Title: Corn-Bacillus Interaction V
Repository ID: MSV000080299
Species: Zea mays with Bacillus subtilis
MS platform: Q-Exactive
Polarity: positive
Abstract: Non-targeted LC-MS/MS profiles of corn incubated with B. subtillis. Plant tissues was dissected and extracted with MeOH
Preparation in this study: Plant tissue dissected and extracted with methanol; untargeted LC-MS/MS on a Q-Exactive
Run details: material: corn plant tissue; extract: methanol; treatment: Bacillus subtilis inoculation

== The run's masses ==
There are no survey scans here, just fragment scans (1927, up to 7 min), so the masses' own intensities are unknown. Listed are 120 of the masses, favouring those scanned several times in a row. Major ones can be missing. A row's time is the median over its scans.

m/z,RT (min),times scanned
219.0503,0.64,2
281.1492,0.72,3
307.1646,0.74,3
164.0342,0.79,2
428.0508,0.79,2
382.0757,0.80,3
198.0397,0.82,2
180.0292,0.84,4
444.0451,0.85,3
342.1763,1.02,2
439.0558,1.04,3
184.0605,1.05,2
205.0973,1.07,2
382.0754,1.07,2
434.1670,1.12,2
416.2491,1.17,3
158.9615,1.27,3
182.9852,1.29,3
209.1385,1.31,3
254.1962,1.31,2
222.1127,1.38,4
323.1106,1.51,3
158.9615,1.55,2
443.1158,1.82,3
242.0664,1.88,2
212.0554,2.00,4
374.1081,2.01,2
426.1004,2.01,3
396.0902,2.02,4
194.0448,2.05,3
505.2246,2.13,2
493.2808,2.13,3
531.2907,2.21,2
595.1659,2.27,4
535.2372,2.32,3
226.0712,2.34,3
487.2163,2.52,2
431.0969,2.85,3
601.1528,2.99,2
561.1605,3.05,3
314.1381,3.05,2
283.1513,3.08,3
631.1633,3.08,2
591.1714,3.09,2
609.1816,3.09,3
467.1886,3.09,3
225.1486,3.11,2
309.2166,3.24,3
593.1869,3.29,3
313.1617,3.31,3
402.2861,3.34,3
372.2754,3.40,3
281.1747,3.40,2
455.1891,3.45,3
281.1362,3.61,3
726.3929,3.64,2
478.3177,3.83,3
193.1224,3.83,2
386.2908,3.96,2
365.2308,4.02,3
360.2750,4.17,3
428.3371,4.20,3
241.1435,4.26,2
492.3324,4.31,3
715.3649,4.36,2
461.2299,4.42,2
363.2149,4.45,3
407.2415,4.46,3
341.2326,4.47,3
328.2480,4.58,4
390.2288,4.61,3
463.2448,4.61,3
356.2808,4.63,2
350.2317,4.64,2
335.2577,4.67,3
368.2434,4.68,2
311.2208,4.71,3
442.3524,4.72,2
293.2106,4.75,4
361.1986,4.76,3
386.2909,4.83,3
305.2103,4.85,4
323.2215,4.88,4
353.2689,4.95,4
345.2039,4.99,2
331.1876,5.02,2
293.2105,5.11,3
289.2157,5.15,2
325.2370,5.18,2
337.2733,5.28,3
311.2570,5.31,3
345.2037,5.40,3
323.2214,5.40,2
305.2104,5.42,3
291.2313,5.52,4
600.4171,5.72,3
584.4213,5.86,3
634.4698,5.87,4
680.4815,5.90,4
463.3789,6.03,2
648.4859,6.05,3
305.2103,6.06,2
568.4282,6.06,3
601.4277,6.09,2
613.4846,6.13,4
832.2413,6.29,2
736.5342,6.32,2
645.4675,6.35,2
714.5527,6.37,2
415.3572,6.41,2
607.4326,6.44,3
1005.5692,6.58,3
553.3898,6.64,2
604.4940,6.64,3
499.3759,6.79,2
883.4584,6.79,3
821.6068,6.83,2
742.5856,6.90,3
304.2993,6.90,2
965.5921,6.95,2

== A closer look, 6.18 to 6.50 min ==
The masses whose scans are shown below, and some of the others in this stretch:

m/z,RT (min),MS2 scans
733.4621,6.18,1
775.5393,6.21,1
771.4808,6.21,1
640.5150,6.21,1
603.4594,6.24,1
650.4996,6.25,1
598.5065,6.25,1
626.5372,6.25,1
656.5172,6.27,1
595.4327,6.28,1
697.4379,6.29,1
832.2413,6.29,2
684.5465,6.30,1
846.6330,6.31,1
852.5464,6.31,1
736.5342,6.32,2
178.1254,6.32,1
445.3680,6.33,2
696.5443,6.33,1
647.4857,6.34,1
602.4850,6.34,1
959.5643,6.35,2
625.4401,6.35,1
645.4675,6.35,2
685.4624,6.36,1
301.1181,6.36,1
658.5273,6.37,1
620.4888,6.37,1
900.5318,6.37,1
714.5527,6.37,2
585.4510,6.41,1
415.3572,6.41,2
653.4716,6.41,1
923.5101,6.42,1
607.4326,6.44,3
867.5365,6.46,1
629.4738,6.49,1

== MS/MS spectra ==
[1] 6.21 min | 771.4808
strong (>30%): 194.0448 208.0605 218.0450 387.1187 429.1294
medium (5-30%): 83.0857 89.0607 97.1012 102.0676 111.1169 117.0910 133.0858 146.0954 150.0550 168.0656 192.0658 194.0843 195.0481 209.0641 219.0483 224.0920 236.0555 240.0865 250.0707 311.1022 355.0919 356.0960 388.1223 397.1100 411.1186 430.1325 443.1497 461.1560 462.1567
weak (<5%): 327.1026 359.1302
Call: Small ions: 111.1169 C8H15+, 97.1012 C7H13+, 83.0857 C6H11+.

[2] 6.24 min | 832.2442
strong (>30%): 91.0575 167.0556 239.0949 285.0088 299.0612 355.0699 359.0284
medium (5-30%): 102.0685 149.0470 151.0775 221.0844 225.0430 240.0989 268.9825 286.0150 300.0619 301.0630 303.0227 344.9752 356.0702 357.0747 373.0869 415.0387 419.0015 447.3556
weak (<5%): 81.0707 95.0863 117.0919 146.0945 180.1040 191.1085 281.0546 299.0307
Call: Reads as siloxane background ion. Estimated probability 0.95.

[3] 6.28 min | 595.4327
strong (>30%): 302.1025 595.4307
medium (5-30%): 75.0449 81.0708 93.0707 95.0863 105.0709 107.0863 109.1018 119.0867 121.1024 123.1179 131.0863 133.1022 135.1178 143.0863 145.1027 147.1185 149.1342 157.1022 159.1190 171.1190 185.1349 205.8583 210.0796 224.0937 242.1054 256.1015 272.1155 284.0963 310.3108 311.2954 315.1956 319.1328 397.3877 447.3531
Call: Ion formula probably C33H59N2O7+. Estimated probability 0.57.
Annotated peaks: 75.0449 C3H7O2+ | 81.0708 C6H9+ | 93.0707 C7H9+ | 95.0863 C7H11+ | 107.0863 C8H11+ | 109.1018 C8H13+ | 131.0863 C10H11+ | 135.1178 C10H15+ | 143.0863 C11H11+ | 210.0796 C13H10N2O+• | 224.0937 C14H12N2O+• | 242.1054 C14H14N2O2+• | 272.1155 C15H16N2O3+• | 302.1025 C16H16NO5+ | 310.3108 C20H40NO+ | 311.2954 C20H39O2+ | 315.1956 C20H27O3+ | 319.1328 C21H19O3+ | 595.4307 precursor

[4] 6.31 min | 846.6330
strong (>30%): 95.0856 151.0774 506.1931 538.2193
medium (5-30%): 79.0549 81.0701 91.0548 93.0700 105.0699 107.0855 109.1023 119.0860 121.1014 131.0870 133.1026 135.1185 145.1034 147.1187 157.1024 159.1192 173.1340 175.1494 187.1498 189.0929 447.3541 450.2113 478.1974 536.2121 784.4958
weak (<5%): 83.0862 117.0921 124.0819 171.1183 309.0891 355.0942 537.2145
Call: Small ions: 119.0860 C9H11+, 107.0855 C8H11+, 105.0699 C8H9+, 95.0856 C7H11+, 93.0700 C7H9+, 91.0548 C7H7+, 81.0701 C6H9+, 79.0549 C6H7+.

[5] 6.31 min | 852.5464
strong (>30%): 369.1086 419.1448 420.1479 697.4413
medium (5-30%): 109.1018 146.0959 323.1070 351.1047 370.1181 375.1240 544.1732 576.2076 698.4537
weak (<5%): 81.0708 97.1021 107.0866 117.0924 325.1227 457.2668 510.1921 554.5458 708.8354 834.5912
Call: Small ions: 146.0959 C10H12N+, 109.1018 C8H13+.

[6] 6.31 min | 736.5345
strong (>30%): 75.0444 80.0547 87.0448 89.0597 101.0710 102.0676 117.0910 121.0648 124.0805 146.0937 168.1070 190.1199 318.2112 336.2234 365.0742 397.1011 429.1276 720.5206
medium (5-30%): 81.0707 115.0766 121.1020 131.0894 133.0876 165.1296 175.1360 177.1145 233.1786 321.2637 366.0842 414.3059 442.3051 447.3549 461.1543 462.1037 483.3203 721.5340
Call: Ion formula probably C40H75NNaO9+. A better scan would help confirm this.

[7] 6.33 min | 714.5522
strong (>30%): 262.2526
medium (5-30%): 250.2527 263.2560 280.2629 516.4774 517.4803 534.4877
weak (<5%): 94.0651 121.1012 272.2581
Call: Tentatively the lipid HexCer 34:2;O3 (C40H75NO9, [M+H]+). Estimated probability 0.52.
Annotated peaks: 94.0651 C6H8N+ | 250.2527 C17H32N+ | 262.2526 C18H32N+ | 272.2581 C16H34NO2+ | 280.2629 C18H34NO+ | 516.4774 C34H62NO2+ | 534.4877 C34H64NO3+

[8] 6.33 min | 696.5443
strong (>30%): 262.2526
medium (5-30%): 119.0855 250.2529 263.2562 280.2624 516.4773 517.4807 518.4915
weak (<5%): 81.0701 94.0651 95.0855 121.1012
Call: Tentatively the lipid HexCer 34:3;O2 (C40H73NO8, [M+H]+). Estimated probability 0.54.
Annotated peaks: 81.0701 C6H9+ | 94.0651 C6H8N+ | 95.0855 C7H11+ | 119.0855 C9H11+ | 250.2529 C17H32N+ | 262.2526 C18H32N+ | 280.2624 C18H34NO+ | 516.4773 C34H62NO2+ | 518.4915 C34H64NO2+

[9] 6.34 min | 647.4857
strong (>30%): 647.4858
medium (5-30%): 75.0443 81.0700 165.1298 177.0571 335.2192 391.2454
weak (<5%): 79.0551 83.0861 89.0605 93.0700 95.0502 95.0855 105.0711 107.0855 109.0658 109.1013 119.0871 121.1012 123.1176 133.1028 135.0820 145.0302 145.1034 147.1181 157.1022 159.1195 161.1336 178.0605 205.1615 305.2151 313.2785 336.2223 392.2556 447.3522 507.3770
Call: Likely formula C37H68O7 ([M+Na]+, ion C37H68NaO7+). Estimated probability 0.72.
Annotated peaks: 75.0443 C3H7O2+ | 79.0551 C6H7+ | 81.0700 C6H9+ | 83.0861 C6H11+ | 93.0700 C7H9+ | 95.0855 C7H11+ | 107.0855 C8H11+ | 109.1013 C8H13+ | 123.1176 C9H15+ | 335.2192 C18H32NaO4+ | 391.2454 C21H36NaO5+ | 647.4858 precursor

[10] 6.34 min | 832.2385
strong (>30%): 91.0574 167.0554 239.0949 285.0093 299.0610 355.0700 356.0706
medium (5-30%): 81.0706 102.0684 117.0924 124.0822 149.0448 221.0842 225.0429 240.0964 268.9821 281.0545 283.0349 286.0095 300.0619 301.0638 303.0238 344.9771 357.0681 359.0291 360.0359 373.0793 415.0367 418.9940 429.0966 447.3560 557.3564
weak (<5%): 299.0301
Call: Reads as siloxane background ion. Estimated probability 0.95.

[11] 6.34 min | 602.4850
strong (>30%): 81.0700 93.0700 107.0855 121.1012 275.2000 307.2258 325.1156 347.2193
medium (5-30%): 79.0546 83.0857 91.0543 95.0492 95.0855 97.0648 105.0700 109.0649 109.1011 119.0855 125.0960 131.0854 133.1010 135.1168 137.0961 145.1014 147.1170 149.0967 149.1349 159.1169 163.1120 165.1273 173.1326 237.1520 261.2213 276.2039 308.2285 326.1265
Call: Small ions: 173.1326 C13H17+, 163.1120 C11H15O+, 159.1169 C12H15+, 149.0967 C10H13O+, 147.1170 C11H15+, 145.1014 C11H13+, 135.1168 C10H15+, 131.0854 C10H11+, 119.0855 C9H11+, 109.1011 C8H13+, 109.0649 C7H9O+, 107.0855 C8H11+, 105.0700 C8H9+, 95.0855 C7H11+, 93.0700 C7H9+, 91.0543 C7H7+, 83.0857 C6H11+, 81.0700 C6H9+, 79.0546 C6H7+.

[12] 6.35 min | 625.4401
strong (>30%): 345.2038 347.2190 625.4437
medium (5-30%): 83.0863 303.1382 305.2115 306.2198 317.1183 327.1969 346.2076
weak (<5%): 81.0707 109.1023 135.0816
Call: Likely formula C37H62O6 ([M+Na]+, ion C37H62NaO6+). This ion alone may not settle the call. Estimated probability 0.70.
Annotated peaks: 81.0707 C6H9+ | 83.0863 C6H11+ | 305.2115 C19H29O3+ | 306.2198 C19H30O3+• | 327.1969 C21H27O3+ | 345.2038 C19H30NaO4+ | 347.2190 C19H32NaO4+ | 625.4437 precursor

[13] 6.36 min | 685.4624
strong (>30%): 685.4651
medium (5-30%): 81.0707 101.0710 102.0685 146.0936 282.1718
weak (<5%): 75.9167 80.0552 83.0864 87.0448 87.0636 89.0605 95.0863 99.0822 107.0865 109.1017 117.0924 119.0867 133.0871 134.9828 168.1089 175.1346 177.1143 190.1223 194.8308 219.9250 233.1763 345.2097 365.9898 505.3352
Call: Small ions: 109.1017 C8H13+, 107.0865 C8H11+, 101.0710 C4H9N2O+, 95.0863 C7H11+, 89.0605 C4H9O2+, 87.0448 C4H7O2+, 83.0864 C6H11+, 81.0707 C6H9+. Often a marker: 89.0605 (polyethylene glycol unit); isomers are possible.

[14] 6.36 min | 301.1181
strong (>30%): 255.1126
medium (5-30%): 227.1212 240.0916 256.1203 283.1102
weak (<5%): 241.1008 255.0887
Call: Likely formula C16H16N2O4 ([M+H]+, ion C16H17N2O4+). Estimated probability 0.83.
Ranked candidates for C16H16N2O4 [M+H]+: C=CC1=C(C)C(=CC2=C(C)C(=CCC(=O)O)C(=O)N2)NC1=O (in silico): 0.05 | C=CC1=C(C)C(=O)NC1=CC1=C(C)C(=CCC(=O)O)C(=O)N1 (in silico): 0.05 | none of these: 0.90
Annotated peaks: 255.1126 C15H15N2O2+ loss of CH2O2 | 256.1203 C15H16N2O2+•

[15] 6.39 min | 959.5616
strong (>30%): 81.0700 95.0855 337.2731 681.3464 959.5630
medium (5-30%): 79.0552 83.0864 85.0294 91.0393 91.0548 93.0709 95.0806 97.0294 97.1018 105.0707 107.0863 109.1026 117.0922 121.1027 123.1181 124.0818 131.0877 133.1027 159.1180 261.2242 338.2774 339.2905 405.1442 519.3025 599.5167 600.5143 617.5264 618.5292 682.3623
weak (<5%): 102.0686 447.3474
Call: Small ions: 107.0863 C8H11+, 105.0707 C8H9+, 97.1018 C7H13+, 95.0855 C7H11+, 91.0548 C7H7+, 91.0393 C3H7O3+, 85.0294 C4H5O2+, 83.0864 C6H11+, 81.0700 C6H9+, 79.0552 C6H7+.

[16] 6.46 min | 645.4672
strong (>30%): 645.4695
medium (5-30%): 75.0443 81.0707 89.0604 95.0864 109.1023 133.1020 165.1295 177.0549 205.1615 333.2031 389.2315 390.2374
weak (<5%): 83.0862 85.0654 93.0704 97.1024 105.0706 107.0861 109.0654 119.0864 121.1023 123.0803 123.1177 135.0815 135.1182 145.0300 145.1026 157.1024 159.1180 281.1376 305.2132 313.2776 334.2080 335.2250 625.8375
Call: Ion formula probably C37H66NaO7+. A better scan would help confirm this. Estimated probability 0.67.
Ranked candidates for C37H66O7 [M+Na]+: Bullatacin, CCCCCCCCCCC(O)C1CCC(C2CCC(C(O)CCCCCCCCCCC(O)CC3=CC(C)OC3=O)O2)O1: 0.16 | Squamocin, CCCCCCC(O)CCCC(O)C1CCC(C2CCC(C(O)CCCCCCCCCCCCC3=CC(C)OC3=O)O2)O1: 0.06 | Bullatacinone, CCCCCCCCCCC(O)C1CCC(C2CCC(C(O)CCCCCCCCCCC3CC(CC(C)=O)C(=O)O3)O2)O1: 0.04 | none of these: 0.74
Annotated peaks: 75.0443 C3H7O2+ | 81.0707 C6H9+ | 83.0862 C6H11+ | 85.0654 C5H9O+ | 93.0704 C7H9+ | 95.0864 C7H11+ | 105.0706 C8H9+ | 107.0861 C8H11+ | 109.0654 C7H9O+ | 119.0864 C9H11+ | 123.0803 C8H11O+ | 123.1177 C9H15+ | 177.0549 C10H9O3+ | 333.2031 C18H30NaO4+ | 389.2315 C21H34NaO5+ | 645.4695 precursor

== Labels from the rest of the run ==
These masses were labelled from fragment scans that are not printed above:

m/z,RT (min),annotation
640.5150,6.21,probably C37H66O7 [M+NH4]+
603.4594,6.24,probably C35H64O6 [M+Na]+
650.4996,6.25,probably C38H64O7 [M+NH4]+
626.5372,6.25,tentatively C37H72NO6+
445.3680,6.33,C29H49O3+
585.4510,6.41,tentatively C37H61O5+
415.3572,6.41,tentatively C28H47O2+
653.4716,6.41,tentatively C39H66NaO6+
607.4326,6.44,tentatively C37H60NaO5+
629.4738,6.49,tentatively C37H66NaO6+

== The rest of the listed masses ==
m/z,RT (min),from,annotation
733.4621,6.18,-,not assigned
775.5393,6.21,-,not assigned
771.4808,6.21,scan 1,not assigned
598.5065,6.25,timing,probably [M+NH4]+ of the molecule that gives 603.4594 (C35H64O6)
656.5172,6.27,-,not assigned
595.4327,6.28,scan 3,tentatively C33H59N2O7+
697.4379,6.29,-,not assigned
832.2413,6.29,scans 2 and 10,probably a siloxane background ion
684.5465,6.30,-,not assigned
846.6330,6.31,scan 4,not assigned
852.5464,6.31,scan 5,not assigned
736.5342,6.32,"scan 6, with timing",probably [M+Na]+ of the molecule that gives 714.5527 (tentatively HexCer 34:2;O3)
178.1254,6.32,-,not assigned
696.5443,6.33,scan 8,"tentatively HexCer 34:3;O2, C40H73NO8 [M+H]+"
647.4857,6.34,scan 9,probably C37H68O7 [M+Na]+
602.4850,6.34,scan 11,not assigned
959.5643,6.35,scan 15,not assigned
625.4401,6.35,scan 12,probably C37H62O6 [M+Na]+
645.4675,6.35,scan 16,tentatively C37H66NaO7+
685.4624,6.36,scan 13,not assigned
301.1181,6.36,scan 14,probably C16H16N2O4 [M+H]+
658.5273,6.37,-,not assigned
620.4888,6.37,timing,probably [M+NH4]+ of the molecule that gives 625.4401 (C37H62O6)
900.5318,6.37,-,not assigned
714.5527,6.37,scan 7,"tentatively HexCer 34:2;O3, C40H75NO9 [M+H]+"
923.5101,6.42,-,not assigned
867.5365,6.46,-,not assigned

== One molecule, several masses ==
- At 6.24 min, 2 masses probably come from one molecule, C35H64O6: 603.4594 [M+Na]+ and 598.5065 [M+NH4]+.
- At 6.35 min, 2 masses probably come from one molecule, C37H62O6: 625.4401 [M+Na]+ and 620.4888 [M+NH4]+.
- At 6.37 min, 2 masses probably come from one molecule, tentatively HexCer 34:2;O3 (C40H75NO9): 714.5527 [M+H]+ and 736.5342 [M+Na]+.